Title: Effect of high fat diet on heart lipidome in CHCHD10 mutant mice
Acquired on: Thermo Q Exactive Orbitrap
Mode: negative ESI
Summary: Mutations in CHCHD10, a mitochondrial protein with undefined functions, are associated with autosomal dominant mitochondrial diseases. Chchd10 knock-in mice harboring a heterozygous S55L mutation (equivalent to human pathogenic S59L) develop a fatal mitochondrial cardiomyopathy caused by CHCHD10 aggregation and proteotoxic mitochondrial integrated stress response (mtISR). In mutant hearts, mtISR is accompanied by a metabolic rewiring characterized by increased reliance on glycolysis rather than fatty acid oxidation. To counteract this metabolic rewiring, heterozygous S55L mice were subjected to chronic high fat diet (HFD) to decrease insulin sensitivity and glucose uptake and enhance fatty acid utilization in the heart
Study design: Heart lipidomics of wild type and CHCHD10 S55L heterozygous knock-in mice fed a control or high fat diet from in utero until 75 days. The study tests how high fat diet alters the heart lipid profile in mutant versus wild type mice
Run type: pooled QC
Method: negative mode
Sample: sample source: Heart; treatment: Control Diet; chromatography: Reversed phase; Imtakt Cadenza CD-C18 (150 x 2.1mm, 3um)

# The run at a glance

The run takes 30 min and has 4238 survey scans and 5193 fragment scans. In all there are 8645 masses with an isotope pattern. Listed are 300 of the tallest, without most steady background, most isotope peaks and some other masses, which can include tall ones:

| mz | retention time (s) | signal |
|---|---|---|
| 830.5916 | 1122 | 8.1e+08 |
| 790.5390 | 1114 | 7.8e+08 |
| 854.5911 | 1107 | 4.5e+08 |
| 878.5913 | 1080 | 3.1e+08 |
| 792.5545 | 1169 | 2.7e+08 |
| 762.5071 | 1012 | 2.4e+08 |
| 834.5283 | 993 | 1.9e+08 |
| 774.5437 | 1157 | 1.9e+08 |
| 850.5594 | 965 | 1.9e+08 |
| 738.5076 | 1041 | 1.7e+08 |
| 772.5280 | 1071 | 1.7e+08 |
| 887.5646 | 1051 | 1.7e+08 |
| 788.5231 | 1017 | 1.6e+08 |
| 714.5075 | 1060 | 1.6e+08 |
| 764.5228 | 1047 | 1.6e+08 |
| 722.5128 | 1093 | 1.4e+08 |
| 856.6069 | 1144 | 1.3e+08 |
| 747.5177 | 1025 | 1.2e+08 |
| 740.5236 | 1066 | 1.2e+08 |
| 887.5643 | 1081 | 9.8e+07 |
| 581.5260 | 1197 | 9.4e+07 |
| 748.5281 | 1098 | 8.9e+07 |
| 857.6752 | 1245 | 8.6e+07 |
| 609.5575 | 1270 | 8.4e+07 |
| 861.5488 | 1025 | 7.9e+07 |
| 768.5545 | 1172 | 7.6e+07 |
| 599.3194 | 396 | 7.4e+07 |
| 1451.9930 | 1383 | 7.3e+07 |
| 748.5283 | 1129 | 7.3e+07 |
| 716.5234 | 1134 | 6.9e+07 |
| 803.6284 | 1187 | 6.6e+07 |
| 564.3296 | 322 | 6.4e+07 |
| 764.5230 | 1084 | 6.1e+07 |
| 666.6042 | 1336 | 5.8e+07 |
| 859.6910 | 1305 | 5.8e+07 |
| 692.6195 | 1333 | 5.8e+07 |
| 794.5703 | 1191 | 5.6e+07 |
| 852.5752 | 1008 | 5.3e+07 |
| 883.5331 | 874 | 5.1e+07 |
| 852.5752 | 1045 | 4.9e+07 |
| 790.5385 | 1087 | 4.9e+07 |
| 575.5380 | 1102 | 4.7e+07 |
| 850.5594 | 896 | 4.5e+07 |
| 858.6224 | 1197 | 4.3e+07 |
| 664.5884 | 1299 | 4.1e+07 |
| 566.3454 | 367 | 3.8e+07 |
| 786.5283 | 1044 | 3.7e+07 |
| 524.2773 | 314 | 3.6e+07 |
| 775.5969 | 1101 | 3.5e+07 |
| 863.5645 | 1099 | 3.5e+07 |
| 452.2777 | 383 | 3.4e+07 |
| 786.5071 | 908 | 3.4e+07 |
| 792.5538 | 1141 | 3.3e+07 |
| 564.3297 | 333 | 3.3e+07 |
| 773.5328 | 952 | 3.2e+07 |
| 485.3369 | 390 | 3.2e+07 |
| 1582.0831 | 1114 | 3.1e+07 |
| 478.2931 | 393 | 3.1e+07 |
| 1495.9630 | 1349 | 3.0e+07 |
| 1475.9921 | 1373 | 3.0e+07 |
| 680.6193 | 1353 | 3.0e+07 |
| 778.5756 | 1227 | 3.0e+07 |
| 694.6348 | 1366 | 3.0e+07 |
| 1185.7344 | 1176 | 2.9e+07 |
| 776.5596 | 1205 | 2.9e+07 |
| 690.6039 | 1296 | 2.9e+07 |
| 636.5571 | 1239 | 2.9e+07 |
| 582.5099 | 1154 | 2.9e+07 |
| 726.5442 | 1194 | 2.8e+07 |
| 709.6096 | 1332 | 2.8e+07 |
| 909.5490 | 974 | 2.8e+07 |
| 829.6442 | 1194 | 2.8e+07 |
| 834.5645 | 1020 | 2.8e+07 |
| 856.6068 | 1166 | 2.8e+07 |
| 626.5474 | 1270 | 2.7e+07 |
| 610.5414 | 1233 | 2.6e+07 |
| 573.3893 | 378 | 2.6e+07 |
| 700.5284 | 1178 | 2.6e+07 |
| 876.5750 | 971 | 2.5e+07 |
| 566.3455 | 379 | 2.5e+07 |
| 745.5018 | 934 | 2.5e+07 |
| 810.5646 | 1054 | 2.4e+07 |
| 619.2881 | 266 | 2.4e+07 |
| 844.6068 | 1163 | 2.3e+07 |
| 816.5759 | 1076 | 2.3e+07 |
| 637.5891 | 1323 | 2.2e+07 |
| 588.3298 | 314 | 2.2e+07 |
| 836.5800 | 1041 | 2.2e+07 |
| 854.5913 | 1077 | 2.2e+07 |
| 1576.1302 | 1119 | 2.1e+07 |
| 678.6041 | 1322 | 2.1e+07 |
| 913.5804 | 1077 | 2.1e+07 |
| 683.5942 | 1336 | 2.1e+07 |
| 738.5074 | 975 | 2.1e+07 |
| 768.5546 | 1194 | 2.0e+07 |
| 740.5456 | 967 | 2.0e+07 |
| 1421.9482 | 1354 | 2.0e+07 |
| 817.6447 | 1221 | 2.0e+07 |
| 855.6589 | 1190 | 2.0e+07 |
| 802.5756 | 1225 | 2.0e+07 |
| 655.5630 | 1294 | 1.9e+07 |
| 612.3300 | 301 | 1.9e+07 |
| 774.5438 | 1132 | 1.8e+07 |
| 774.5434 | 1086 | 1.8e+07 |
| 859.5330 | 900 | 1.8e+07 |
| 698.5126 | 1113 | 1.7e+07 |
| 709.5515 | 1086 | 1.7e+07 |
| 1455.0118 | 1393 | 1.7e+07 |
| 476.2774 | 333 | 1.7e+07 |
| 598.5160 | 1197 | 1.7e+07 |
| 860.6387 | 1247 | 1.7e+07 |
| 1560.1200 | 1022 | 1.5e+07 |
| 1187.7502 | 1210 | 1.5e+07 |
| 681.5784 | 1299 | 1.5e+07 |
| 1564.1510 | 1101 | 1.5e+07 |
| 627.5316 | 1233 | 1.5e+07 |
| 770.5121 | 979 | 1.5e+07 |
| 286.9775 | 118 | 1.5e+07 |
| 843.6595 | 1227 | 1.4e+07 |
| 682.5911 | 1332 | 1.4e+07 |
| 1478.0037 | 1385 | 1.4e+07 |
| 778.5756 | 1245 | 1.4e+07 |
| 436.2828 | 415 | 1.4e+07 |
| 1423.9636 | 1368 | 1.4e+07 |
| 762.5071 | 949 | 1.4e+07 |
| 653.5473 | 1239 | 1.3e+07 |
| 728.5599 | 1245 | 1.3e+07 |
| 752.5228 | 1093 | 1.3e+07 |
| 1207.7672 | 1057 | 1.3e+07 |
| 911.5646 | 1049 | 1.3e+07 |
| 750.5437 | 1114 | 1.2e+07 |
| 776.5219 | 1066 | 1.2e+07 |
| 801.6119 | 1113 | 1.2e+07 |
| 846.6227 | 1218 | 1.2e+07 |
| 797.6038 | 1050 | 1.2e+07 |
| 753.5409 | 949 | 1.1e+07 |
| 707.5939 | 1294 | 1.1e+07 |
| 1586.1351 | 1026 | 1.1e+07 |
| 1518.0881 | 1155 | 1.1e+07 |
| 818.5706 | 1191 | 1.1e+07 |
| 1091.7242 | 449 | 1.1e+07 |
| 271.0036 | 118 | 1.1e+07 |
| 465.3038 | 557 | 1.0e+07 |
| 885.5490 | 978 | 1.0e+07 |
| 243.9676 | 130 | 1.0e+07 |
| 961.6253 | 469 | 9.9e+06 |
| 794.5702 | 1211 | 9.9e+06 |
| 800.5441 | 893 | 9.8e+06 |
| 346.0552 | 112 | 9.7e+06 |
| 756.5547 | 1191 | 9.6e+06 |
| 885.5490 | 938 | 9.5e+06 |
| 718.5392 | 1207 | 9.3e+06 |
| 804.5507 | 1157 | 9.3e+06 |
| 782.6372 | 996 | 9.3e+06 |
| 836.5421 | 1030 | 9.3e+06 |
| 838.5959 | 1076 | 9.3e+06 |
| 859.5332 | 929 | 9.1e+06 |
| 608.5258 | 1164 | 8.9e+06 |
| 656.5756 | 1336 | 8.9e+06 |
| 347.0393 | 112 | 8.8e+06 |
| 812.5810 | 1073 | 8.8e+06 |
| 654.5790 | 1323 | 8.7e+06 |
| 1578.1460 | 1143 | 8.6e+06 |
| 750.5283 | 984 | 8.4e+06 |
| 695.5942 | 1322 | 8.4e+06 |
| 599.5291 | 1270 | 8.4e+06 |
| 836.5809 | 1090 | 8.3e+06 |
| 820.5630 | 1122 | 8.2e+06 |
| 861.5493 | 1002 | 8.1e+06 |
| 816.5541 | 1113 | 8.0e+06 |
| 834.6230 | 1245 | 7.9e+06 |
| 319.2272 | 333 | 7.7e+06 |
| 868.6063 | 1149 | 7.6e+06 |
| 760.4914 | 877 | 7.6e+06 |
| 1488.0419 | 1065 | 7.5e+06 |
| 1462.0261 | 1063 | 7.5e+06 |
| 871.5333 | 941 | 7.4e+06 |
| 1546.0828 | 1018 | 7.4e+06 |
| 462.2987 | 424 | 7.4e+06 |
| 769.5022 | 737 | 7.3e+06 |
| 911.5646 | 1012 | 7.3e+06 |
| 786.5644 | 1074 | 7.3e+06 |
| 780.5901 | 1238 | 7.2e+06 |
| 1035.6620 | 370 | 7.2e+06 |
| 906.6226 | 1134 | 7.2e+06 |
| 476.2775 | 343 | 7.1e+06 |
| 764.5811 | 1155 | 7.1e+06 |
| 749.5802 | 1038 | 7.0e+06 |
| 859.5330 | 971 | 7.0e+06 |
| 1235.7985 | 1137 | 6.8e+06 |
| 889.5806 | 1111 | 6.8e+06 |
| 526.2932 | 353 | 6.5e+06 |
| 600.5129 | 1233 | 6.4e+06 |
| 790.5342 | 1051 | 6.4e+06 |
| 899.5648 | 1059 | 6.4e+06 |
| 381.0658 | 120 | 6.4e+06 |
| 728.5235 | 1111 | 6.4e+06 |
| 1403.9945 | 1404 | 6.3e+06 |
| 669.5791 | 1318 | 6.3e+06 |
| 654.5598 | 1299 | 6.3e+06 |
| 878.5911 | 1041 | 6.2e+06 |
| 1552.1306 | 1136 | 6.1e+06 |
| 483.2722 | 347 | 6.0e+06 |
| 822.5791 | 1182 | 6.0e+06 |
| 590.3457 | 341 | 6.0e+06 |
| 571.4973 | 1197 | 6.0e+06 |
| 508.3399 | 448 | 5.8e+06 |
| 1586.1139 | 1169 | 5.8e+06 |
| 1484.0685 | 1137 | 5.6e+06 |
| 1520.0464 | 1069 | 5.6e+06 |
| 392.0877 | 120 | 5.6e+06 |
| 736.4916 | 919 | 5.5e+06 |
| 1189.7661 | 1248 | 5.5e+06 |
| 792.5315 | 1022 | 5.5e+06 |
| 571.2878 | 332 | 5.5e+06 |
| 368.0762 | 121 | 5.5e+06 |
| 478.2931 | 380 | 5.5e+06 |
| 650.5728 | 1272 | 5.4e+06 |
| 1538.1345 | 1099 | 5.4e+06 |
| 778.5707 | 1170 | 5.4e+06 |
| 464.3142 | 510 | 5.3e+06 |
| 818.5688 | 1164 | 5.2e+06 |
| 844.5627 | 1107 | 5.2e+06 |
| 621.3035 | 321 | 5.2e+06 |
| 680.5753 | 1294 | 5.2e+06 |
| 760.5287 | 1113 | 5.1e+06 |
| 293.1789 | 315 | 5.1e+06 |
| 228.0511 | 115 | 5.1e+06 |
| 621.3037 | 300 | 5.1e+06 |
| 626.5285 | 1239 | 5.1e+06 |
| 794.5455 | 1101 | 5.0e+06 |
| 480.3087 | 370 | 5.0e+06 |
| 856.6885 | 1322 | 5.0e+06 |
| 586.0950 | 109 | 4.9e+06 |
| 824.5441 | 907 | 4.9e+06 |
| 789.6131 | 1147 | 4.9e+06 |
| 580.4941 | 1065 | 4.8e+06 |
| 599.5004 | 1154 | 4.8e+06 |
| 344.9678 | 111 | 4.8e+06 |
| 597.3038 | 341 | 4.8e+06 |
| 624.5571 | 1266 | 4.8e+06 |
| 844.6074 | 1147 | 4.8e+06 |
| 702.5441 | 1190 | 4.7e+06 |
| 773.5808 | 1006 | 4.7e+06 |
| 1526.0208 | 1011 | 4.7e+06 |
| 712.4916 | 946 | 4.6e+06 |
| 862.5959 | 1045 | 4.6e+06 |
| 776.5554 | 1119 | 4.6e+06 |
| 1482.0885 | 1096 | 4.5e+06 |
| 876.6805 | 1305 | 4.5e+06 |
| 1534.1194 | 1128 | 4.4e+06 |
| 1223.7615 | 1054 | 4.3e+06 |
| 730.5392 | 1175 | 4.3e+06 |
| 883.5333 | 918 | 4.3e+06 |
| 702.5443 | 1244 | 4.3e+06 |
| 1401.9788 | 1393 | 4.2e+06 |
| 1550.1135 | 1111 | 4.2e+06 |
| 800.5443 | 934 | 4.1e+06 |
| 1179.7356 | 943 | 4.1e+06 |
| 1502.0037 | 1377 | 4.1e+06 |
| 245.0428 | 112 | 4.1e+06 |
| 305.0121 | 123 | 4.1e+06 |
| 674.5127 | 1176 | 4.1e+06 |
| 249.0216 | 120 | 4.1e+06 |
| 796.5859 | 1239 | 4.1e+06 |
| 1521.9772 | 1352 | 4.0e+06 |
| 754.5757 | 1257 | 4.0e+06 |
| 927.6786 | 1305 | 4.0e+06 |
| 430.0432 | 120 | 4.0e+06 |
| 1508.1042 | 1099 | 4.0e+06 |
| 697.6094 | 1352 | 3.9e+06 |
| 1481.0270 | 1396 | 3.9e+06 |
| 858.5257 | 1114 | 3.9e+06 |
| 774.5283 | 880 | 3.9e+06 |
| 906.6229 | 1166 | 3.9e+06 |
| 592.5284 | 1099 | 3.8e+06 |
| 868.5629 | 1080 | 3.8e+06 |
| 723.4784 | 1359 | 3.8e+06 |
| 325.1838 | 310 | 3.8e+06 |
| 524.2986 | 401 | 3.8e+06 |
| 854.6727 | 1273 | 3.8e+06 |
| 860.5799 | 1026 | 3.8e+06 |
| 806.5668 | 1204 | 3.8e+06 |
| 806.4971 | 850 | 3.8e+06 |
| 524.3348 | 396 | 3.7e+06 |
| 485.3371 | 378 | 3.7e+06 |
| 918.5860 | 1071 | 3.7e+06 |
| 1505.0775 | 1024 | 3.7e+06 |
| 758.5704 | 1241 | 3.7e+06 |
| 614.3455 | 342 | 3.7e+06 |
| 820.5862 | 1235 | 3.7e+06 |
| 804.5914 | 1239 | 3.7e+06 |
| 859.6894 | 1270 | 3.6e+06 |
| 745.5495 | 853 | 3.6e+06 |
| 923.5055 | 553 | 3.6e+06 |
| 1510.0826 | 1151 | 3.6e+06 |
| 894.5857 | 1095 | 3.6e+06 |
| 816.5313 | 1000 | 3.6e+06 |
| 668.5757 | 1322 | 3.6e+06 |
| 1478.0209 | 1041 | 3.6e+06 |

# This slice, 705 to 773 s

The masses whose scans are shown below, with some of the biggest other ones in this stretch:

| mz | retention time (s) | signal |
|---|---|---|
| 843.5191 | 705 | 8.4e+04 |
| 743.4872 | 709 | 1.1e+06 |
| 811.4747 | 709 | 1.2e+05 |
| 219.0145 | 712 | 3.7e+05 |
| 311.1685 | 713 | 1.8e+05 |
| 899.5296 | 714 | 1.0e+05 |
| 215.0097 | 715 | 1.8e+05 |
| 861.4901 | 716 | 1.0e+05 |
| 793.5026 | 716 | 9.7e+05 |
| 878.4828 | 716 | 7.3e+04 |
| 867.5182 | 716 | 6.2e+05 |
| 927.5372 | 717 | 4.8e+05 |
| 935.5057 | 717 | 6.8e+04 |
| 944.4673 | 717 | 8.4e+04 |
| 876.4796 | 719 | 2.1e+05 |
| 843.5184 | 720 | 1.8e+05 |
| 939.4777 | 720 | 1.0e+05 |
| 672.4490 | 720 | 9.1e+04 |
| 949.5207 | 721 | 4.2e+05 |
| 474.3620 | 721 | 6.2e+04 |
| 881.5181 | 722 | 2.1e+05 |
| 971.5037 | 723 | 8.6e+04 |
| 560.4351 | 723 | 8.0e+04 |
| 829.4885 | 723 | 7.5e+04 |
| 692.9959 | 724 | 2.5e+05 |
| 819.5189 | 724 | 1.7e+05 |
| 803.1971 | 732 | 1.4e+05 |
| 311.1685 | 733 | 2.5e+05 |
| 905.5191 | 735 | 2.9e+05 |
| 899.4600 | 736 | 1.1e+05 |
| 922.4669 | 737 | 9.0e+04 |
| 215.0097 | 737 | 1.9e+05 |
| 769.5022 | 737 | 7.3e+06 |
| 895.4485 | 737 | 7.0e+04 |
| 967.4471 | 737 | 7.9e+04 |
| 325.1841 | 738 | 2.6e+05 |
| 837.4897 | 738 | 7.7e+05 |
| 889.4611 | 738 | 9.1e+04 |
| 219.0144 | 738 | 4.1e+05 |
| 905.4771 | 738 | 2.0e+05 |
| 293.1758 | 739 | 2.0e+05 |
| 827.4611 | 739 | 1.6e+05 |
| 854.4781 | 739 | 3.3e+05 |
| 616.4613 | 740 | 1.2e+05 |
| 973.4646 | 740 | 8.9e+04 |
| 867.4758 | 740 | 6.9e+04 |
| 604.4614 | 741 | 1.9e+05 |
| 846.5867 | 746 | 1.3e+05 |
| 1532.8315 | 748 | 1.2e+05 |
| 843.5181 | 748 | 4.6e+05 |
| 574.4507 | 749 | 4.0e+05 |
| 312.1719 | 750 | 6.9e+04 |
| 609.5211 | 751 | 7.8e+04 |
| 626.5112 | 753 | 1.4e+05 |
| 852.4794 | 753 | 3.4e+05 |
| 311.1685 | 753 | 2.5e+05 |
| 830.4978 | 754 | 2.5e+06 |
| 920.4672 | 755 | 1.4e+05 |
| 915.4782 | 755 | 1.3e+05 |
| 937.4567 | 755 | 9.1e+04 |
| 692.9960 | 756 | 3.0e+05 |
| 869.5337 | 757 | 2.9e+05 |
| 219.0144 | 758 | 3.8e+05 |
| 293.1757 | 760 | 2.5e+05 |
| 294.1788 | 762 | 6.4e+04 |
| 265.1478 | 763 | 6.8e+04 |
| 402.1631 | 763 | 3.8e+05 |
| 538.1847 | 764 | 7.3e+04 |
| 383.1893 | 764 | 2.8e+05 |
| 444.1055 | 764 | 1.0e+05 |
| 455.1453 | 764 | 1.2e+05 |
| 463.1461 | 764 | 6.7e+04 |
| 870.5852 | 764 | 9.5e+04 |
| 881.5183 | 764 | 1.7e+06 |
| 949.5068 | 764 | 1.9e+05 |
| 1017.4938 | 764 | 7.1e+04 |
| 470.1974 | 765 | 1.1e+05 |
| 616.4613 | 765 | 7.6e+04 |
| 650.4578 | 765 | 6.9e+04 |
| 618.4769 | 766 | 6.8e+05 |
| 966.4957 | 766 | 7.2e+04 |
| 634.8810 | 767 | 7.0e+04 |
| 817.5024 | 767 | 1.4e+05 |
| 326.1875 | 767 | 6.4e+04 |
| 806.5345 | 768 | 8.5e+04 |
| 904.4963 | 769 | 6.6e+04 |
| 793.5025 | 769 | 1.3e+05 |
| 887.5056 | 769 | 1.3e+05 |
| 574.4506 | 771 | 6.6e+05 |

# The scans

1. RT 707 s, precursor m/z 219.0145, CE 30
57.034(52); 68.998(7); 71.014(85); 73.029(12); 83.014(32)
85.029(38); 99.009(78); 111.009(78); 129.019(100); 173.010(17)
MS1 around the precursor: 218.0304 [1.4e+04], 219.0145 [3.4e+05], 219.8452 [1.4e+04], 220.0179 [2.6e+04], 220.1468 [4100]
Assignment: Ion formula C7H7O8-; adduct and structure open. (p = 0.99).
Fragment ions: 57.034: C3H5O- | 68.998: C3HO2- | 71.014: C3H3O2- | 73.029: C3H5O2- | 83.014: C4H3O2- | 85.029: C4H5O2- | 99.009: C4H3O3- | 111.009: C5H3O3- | 129.019: C5H5O4- | 173.010: C6H5O6-

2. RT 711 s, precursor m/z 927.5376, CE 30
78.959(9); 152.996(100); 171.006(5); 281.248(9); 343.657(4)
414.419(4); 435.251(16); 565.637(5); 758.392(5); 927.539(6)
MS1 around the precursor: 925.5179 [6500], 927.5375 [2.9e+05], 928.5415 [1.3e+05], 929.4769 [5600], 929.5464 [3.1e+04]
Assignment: Tentatively CCCCCCCCC=CCCCCCCCC(=O)OCC(O)COP(=O)(O)OCC(O)COP(=O)(O)OCC(O)COC(=O)CCCCCCCC=CCCCCCCCC or a related isomer (C45H86O15P2, [M-H]-). (p = 0.53).
Fragment ions: 78.959: O3P- | 152.996: C3H6O5P- | 171.006: C3H8O6P- | 281.248: C18H33O2- | 435.251: C21H40O7P- | 927.539: precursor

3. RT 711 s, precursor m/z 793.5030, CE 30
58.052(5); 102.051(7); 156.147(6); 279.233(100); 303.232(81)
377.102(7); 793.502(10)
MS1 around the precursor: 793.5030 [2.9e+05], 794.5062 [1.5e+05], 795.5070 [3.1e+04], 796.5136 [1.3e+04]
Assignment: Best ion formula, uncertain: C44H74O10P-.
Fragment ions: 279.233: C18H31O2- | 303.232: C20H31O2- | 377.102: C22H17O6- | 793.502: precursor

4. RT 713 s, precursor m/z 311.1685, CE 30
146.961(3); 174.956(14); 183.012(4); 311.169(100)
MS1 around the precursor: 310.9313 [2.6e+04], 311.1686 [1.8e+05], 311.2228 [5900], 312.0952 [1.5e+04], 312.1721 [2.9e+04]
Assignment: Ion formula C17H27O3S-; adduct and structure open. This scan alone may not settle the call.

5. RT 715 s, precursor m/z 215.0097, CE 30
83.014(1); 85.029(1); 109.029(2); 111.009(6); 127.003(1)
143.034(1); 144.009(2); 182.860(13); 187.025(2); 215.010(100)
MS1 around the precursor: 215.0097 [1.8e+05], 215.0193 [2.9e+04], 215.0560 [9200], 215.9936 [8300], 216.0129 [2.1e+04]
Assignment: Best ion formula, uncertain: C10H3N2O4-.

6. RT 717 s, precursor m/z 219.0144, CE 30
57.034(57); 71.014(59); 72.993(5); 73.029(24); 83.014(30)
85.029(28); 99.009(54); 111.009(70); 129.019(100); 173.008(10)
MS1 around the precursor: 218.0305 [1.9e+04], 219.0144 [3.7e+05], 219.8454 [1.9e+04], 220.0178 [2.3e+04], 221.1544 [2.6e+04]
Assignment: Ion formula C7H7O8-; adduct and structure open. (p = 0.99).
Fragment ions: 57.034: C3H5O- | 71.014: C3H3O2- | 72.993: C2HO3- | 73.029: C3H5O2- | 83.014: C4H3O2- | 85.029: C4H5O2- | 99.009: C4H3O3- | 111.009: C5H3O3- | 129.019: C5H5O4- | 173.008: C6H5O6-

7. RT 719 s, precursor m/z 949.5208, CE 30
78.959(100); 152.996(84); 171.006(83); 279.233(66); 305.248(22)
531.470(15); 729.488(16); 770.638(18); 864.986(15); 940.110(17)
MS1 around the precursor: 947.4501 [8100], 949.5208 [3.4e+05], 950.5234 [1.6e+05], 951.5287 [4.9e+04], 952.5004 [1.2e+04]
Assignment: Comes out with scan 2, and the two masses fit one molecule, C45H86O15P2, as [M-H]- there and [M+Na-2H]- here. Going by this scan only: Best ion formula, uncertain: C47H83O15P2-. (p = 0.83).
Fragment ions: 78.959: O3P- | 152.996: C3H6O5P- | 171.006: C3H8O6P- | 279.233: C18H31O2- | 305.248: C20H33O2- | 729.488: C43H70O7P-

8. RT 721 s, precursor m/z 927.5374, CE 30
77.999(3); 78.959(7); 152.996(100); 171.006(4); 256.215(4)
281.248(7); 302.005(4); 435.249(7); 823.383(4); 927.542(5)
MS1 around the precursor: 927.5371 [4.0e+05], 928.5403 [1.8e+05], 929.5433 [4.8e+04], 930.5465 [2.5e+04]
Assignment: Tentatively CCCCCCCCC=CCCCCCCCC(=O)OCC(O)COP(=O)(O)OCC(O)COP(=O)(O)OCC(O)COC(=O)CCCCCCCC=CCCCCCCCC or a related isomer (C45H86O15P2, [M-H]-). (p = 0.53).
Fragment ions: 78.959: O3P- | 152.996: C3H6O5P- | 281.248: C18H33O2- | 927.542: precursor

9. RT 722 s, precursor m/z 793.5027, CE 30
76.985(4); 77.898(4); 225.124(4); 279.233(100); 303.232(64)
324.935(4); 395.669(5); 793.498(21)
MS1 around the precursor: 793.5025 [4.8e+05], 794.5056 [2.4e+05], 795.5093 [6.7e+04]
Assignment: C44H74O10P-; most likely C44H75O10P as [M-H]-. No structure assigned. (p = 0.91). Class: Glycerophospholipids.
Fragment ions: 279.233: C18H31O2- | 303.232: C20H31O2- | 793.498: precursor

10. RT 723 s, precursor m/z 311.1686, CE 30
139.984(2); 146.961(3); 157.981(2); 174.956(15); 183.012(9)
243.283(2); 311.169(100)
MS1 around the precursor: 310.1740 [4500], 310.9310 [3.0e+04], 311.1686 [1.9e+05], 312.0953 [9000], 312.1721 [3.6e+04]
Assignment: Best ion formula, uncertain: C17H27O3S-. This spectrum alone may not be enough to confirm it.

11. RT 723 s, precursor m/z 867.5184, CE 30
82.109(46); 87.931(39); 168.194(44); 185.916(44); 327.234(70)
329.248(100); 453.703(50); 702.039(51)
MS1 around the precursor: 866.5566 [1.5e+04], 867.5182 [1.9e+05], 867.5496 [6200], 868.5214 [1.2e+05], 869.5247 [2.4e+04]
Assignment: C50H76O10P-; most likely C50H77O10P as [M-H]-. No structure assigned. Some main peaks are unassigned, so the spectrum may be mixed.

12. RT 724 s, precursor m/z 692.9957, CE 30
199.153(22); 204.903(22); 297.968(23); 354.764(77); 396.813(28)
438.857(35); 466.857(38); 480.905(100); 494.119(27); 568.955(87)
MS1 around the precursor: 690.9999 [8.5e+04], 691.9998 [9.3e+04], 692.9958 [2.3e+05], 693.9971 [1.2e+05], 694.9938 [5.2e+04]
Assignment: Reads as inorganic or metal-containing ion. (p = 0.80)

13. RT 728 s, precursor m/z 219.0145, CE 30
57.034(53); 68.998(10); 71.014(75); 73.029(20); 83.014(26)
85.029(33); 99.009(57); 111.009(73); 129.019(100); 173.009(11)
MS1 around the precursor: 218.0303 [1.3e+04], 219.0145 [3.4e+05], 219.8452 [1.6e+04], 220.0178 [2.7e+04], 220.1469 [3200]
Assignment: Ion formula C7H7O8-; adduct and structure open. (p = 0.99).
Fragment ions: 57.034: C3H5O- | 68.998: C3HO2- | 71.014: C3H3O2- | 73.029: C3H5O2- | 83.014: C4H3O2- | 85.029: C4H5O2- | 99.009: C4H3O3- | 111.009: C5H3O3- | 129.019: C5H5O4- | 173.009: C6H5O6-

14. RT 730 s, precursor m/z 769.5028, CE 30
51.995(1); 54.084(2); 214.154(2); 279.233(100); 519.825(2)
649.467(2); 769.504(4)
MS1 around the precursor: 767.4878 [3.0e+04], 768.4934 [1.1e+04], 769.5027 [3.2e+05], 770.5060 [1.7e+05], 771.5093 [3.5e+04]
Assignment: C42H74O10P-; most likely C42H75O10P as [M-H]-. No structure assigned. (p = 0.81). Class: Glycerophospholipids.
Fragment ions: 279.233: C18H31O2- | 769.504: precursor

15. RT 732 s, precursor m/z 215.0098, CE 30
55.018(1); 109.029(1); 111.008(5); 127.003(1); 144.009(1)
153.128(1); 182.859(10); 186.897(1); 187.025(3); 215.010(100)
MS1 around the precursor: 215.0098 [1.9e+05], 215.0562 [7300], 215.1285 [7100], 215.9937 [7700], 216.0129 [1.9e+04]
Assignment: Best ion formula, uncertain: C10H3N2O4-.

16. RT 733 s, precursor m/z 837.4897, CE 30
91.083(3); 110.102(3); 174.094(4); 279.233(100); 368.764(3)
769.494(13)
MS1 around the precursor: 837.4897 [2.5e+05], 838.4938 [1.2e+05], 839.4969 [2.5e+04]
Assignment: Elutes with scan 14, and the two masses fit one molecule, C42H75O10P, as [M-H]- there and [M-H+HCOONa]- here. So this ion is probably C43H75NaO12P-.
Fragment ions: 279.233: C18H31O2-

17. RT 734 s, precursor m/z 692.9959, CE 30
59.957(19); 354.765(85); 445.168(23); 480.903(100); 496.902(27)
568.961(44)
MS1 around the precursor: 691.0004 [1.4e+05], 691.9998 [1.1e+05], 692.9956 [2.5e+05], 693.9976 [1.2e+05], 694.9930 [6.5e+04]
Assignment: Reads as inorganic or metal-containing ion. (p = 0.80)

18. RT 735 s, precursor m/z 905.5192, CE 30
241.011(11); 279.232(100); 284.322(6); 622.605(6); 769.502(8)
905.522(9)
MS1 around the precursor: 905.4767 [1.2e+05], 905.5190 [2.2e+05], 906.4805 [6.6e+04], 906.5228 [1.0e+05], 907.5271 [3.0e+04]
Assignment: C49H78O13P-; most likely C49H79O13P as [M-H]-. No structure assigned. (p = 0.78).
Fragment ions: 241.011: C6H10O8P- | 279.232: C18H31O2- | 769.502: C42H74O10P- | 905.522: precursor

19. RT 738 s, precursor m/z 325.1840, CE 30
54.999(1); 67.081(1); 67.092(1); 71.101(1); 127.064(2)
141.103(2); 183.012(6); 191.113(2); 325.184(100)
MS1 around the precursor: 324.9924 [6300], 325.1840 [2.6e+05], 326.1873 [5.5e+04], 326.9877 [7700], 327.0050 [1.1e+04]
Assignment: Best ion formula, uncertain: C18H29O3S-.

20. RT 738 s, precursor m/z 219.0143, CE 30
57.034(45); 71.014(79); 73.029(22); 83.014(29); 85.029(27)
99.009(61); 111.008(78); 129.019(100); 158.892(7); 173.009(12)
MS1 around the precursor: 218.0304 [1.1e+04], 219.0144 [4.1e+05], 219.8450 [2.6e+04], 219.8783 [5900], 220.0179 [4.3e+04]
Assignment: Ion formula C7H7O8-; adduct and structure open. (p = 0.99).
Fragment ions: 57.034: C3H5O- | 71.014: C3H3O2- | 73.029: C3H5O2- | 83.014: C4H3O2- | 85.029: C4H5O2- | 99.009: C4H3O3- | 111.008: C5H3O3- | 129.019: C5H5O4- | 173.009: C6H5O6-

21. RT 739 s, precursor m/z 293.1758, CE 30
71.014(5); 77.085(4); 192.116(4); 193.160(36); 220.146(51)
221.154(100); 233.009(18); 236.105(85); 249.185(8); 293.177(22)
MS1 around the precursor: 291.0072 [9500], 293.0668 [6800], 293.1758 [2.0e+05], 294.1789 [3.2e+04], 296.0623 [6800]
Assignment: [M-H]- of C17H26O4; probably CC(C)(C)C1=CC(O)(CCC(=O)O)C=C(C(C)(C)C)C1=O or a near isomer. (p = 0.81).
Ranked candidates for C17H26O4 [M-H]-: CC(C)(C)C1=CC(O)(CCC(=O)O)C=C(C(C)(C)C)C1=O (0.44) | other (0.56)
Fragment ions: 71.014: C3H3O2- | 193.160: C13H21O- | 220.146: C14H20O2-• | 221.154: C14H21O2- | 236.105: C13H16O4-• | 249.185: C16H25O2- | 293.177: precursor

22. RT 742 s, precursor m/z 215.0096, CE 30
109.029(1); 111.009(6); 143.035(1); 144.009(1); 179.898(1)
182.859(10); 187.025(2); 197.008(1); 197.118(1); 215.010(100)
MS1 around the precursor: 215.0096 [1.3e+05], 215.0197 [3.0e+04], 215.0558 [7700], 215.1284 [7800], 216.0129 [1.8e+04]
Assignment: Best ion formula, uncertain: C10H3N2O4-.

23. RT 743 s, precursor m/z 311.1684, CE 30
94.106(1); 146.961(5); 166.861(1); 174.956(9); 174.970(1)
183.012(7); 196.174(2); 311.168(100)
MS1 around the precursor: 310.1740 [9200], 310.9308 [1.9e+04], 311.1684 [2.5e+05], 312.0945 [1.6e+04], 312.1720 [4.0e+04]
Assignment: Best ion formula, uncertain: C17H27O3S-. This spectrum alone may not be enough to confirm it.

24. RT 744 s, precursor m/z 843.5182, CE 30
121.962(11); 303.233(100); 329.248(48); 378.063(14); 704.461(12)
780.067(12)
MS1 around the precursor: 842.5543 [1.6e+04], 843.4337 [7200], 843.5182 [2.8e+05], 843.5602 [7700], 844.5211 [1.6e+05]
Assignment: C48H76O10P-; most likely C48H77O10P as [M-H]-. No structure assigned. (p = 0.84). Class: Glycerophospholipids.
Fragment ions: 303.233: C20H31O2- | 329.248: C22H33O2- | 704.461: C37H69O10P-•

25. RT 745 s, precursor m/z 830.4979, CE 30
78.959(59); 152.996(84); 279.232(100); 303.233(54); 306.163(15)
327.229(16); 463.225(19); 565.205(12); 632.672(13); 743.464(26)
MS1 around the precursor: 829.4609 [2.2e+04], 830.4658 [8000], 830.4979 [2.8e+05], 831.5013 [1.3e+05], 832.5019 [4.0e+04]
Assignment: PS 20:4_20:4, C46H74NO10P, [M-H]-; phosphatidylserine by its class-specific fragments.
Fragment ions: 78.959: O3P- | 152.996: C3H6O5P- | 279.232: C18H31O2- | 303.233: C20H31O2- | 463.225: C25H36O6P- | 743.464: C43H68O8P-

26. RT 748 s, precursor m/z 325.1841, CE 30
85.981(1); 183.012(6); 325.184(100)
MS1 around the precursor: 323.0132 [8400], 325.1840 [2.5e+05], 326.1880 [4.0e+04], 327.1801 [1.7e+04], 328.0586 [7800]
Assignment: C18H29O3S-; most likely C18H30O3S as [M-H]-. No structure assigned. (p = 0.83). Class: Benzene and substituted derivatives. This scan alone may not settle the call.
Fragment ions: 183.012: C8H7O3S- | 325.184: precursor

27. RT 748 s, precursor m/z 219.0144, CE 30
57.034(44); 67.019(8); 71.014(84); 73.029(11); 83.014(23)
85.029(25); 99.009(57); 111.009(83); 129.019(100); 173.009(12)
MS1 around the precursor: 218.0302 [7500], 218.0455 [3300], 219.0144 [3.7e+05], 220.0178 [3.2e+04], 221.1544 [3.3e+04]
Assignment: Ion formula C7H7O8-; adduct and structure open. (p = 0.99).
Fragment ions: 57.034: C3H5O- | 67.019: C4H3O- | 71.014: C3H3O2- | 73.029: C3H5O2- | 83.014: C4H3O2- | 85.029: C4H5O2- | 99.009: C4H3O3- | 111.009: C5H3O3- | 129.019: C5H5O4- | 173.009: C6H5O6-

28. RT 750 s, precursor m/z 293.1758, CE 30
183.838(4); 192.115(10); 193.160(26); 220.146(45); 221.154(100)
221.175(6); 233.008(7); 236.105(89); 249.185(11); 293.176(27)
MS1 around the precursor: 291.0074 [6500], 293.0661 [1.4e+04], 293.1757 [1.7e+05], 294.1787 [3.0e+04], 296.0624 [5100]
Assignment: Ion formula C17H25O4-; adduct and structure open. (p = 1.00). Class: Prenol lipids.
Fragment ions: 192.115: C12H16O2-• | 193.160: C13H21O- | 220.146: C14H20O2-• | 221.154: C14H21O2- | 236.105: C13H16O4-• | 249.185: C16H25O2- | 293.176: precursor

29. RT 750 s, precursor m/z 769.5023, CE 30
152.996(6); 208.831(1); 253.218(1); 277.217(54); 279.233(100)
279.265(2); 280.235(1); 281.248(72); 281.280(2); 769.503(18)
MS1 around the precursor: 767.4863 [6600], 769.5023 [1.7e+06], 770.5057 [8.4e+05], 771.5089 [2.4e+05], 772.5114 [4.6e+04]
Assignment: Fragments are those of a phosphatidylglycerol (or its isomer BMP). Mass fits PG 36:4, C42H75O10P, as [M-H]-.
Fragment ions: 152.996: C3H6O5P- | 277.217: C18H29O2- | 279.233: C18H31O2- | 281.248: C18H33O2- | 769.503: precursor

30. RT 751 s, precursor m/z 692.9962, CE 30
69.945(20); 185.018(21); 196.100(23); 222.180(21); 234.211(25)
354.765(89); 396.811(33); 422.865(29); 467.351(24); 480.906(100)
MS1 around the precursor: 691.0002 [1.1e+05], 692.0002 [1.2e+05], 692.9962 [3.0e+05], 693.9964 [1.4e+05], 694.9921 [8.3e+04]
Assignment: Reads as inorganic or metal-containing ion. This scan alone may not settle the call. (p = 0.78)

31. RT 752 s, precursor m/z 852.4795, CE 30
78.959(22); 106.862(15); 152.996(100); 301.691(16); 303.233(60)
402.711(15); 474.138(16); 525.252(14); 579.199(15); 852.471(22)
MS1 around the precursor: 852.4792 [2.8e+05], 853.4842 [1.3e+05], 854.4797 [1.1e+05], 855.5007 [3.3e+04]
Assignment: Elutes with scan 25, and the two masses fit one molecule, C46H74NO10P, as [M-H]- there and [M+Na-2H]- here. Probably PS 40:8, C46H74NO10P, as [M+Na-2H]-. Another ion of the same compound would help confirm this. (p = 0.88).
Fragment ions: 78.959: O3P- | 303.233: C20H31O2- | 852.471: precursor

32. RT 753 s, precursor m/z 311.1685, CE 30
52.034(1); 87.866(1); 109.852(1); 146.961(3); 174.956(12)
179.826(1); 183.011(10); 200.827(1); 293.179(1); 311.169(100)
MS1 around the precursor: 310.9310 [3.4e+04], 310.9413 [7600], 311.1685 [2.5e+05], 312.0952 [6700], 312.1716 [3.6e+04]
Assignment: Best ion formula, uncertain: C17H27O3S-. This spectrum alone may not be enough to confirm it.

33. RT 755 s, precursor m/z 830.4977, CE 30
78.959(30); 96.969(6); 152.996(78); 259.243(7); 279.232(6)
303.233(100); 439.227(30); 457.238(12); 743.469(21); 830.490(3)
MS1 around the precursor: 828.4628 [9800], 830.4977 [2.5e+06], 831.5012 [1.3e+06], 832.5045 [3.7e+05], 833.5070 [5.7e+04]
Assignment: Lipid: PS 20:4_20:4 (C46H74NO10P, [M-H]-).
Fragment ions: 78.959: O3P- | 96.969: H2O4P- | 152.996: C3H6O5P- | 259.243: C19H31- | 279.232: C18H31O2- | 303.233: C20H31O2- | 457.238: C26H36NO4P-• | 830.490: precursor

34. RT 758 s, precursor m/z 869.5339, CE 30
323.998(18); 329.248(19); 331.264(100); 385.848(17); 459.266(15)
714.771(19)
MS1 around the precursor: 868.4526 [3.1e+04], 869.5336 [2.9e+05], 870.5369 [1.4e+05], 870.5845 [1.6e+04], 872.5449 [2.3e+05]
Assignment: Best ion formula, uncertain: C50H78O10P-.
Fragment ions: 329.248: C22H33O2- | 331.264: C22H35O2- | 459.266: C27H40O4P-

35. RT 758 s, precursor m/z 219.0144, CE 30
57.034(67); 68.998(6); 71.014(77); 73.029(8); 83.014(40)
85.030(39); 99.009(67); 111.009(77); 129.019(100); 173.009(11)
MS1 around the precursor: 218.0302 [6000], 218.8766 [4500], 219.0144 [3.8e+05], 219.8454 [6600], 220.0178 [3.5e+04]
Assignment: Ion formula C7H7O8-; adduct and structure open. (p = 0.99).
Fragment ions: 57.034: C3H5O- | 68.998: C3HO2- | 71.014: C3H3O2- | 73.029: C3H5O2- | 83.014: C4H3O2- | 85.030: C4H5O2- | 99.009: C4H3O3- | 111.009: C5H3O3- | 129.019: C5H5O4- | 173.009: C6H5O6-

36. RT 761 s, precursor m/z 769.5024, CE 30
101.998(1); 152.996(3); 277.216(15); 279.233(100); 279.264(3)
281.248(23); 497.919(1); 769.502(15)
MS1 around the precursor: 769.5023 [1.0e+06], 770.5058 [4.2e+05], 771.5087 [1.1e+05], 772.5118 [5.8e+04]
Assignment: phosphatidylglycerol (or its isomer BMP); PG 18:2_18:2; C42H75O10P; [M-H]-.
Fragment ions: 277.216: C18H29O2- | 279.233: C18H31O2- | 281.248: C18H33O2- | 769.502: precursor

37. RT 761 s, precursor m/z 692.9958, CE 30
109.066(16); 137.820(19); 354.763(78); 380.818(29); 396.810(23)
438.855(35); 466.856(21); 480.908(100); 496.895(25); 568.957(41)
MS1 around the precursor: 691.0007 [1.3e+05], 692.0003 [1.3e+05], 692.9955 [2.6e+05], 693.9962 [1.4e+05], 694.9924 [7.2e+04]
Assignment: Reads as inorganic or metal-containing ion. (p = 0.80)

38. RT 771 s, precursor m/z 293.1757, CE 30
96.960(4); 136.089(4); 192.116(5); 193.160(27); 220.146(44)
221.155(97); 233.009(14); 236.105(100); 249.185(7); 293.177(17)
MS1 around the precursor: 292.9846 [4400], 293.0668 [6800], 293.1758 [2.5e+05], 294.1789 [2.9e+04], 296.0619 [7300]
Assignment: [M-H]- of C17H26O4; probably CC(C)(C)C1=CC(O)(CCC(=O)O)C=C(C(C)(C)C)C1=O or a near isomer. (p = 0.82). Class: Prenol lipids.
Ranked candidates for C17H26O4 [M-H]-: CC(C)(C)C1=CC(O)(CCC(=O)O)C=C(C(C)(C)C)C1=O (0.44) | other (0.56)
Fragment ions: 193.160: C13H21O- | 220.146: C14H20O2-• | 221.155: C14H21O2- | 236.105: C13H16O4-• | 293.177: precursor

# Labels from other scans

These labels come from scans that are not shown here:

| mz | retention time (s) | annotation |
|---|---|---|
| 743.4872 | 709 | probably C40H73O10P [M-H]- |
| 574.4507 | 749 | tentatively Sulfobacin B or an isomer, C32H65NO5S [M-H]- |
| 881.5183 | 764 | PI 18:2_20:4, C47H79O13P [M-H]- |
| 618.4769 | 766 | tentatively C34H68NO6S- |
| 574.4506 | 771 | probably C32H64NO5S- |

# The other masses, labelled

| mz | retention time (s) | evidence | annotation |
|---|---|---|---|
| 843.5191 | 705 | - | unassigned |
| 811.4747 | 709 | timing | probably [M-H+HCOONa]- of the molecule that gives 743.4872 (C40H73O10P) |
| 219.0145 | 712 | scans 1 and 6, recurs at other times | C7H7O8- (perhaps background, or a peak's tail) |
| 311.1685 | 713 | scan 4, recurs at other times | probably C17H27O3S- (perhaps background, or a peak's tail) |
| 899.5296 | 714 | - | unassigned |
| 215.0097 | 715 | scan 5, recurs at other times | tentatively C10H3N2O4- (perhaps background, or a peak's tail) |
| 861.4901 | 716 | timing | probably [M-H+HCOONa]- of the molecule that gives 793.5026 (C44H75O10P) |
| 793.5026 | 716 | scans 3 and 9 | probably C44H75O10P [M-H]- |
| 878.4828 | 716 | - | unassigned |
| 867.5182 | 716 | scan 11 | probably C50H77O10P [M-H]- (the spectrum may be mixed) |
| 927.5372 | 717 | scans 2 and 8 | tentatively CCCCCCCCC=CCCCCCCCC(=O)OCC(O)COP(=O)(O)OCC(O)COP(=O)(O)OCC(O)COC(=O)CCCCCCCC=CCCCCCCCC or an isomer, C45H86O15P2 [M-H]- |
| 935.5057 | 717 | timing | probably [M-H+HCOONa]- of the molecule that gives 867.5182 (C50H77O10P) |
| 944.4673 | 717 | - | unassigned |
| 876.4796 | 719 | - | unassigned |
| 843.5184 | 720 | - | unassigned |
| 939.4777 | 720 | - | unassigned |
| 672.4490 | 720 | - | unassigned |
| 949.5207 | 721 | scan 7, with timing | tentatively C47H83O15P2-, though it may just be [M+Na-2H]- of the molecule that gives 927.5372 (C45H86O15P2) |
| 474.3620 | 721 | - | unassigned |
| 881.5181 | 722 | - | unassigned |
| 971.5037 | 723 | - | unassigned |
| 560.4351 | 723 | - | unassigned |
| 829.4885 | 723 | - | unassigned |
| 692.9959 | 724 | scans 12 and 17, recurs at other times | probably an inorganic or metal-containing ion (perhaps background, or a peak's tail) |
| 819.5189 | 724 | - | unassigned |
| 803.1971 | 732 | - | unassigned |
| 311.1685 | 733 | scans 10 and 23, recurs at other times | tentatively C17H27O3S- (perhaps background, or a peak's tail) |
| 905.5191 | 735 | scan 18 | probably C49H79O13P [M-H]- |
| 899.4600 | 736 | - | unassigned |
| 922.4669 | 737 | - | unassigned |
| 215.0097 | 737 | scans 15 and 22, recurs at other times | tentatively C10H3N2O4- (perhaps background, or a peak's tail) |
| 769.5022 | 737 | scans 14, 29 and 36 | PG 36:4 or its isomer BMP, C42H75O10P [M-H]- |
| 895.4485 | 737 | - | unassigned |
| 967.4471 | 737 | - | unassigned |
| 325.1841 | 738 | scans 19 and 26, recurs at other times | probably C18H30O3S [M-H]- (perhaps background, or a peak's tail) |
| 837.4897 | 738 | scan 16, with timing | probably [M-H+HCOONa]- of the molecule that gives 769.5022 (PG 36:4 or its isomer BMP) |
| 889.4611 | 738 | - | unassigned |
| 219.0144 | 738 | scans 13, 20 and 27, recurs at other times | C7H7O8- (perhaps background, or a peak's tail) |
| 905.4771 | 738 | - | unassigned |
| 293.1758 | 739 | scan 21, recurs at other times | likely CC(C)(C)C1=CC(O)(CCC(=O)O)C=C(C(C)(C)C)C1=O or an isomer, C17H26O4 [M-H]-, usually a lab contaminant (perhaps background, or a peak's tail) |
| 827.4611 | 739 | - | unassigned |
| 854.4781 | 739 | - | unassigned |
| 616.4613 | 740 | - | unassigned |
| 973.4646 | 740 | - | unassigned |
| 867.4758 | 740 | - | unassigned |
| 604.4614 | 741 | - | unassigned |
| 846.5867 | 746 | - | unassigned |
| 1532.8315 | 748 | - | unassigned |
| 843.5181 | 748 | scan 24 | probably C48H77O10P [M-H]- |
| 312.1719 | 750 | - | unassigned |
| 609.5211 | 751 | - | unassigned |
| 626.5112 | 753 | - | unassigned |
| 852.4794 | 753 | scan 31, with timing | probably [M+Na-2H]- of the molecule that gives 830.4978 (PS 20:4_20:4) |
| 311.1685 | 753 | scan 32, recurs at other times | tentatively C17H27O3S- (perhaps background, or a peak's tail) |
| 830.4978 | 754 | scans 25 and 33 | PS 20:4_20:4, C46H74NO10P [M-H]- |
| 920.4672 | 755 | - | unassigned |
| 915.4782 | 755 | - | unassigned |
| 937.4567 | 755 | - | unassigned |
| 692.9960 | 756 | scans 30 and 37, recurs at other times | probably an inorganic or metal-containing ion (perhaps background, or a peak's tail) |
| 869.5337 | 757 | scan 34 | tentatively C50H78O10P- |
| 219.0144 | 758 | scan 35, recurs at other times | C7H7O8- (perhaps background, or a peak's tail) |
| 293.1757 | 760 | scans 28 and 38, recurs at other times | likely CC(C)(C)C1=CC(O)(CCC(=O)O)C=C(C(C)(C)C)C1=O or an isomer, C17H26O4 [M-H]-, usually a lab contaminant (perhaps background, or a peak's tail) |
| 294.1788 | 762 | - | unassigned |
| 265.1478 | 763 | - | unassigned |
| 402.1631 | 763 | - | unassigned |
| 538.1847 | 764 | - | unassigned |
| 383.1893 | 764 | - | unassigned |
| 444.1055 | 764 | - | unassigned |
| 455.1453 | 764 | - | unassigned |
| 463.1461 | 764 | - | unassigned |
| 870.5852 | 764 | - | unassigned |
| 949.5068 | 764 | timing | probably [M-H+HCOONa]- of the molecule that gives 881.5183 (PI 18:2_20:4) |
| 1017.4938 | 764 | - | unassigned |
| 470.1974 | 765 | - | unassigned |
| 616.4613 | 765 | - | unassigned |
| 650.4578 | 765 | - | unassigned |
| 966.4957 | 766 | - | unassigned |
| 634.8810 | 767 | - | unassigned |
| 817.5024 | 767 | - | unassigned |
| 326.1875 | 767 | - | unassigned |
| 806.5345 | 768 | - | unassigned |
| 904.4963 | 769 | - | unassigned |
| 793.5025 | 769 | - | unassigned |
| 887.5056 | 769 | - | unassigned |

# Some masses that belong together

- At 709 s, 2 masses probably come from one molecule, C40H73O10P: 743.4872 [M-H]- and 811.4747 [M-H+HCOONa]-.
- At 716 s, 2 masses probably come from one molecule, C44H75O10P: 793.5026 [M-H]- and 861.4901 [M-H+HCOONa]-.
- At 716 s, 2 masses probably come from one molecule, C50H77O10P: 867.5182 [M-H]- and 935.5057 [M-H+HCOONa]-.
- At 737 s, 2 masses probably come from one molecule, PG 36:4 or its isomer BMP (C42H75O10P): 769.5022 [M-H]- and 837.4897 [M-H+HCOONa]-.
- At 754 s, 2 masses probably come from one molecule, PS 20:4_20:4 (C46H74NO10P): 830.4978 [M-H]- and 852.4794 [M+Na-2H]-.
- At 764 s, 2 masses probably come from one molecule, PI 18:2_20:4 (C47H79O13P): 881.5183 [M-H]- and 949.5068 [M-H+HCOONa]-.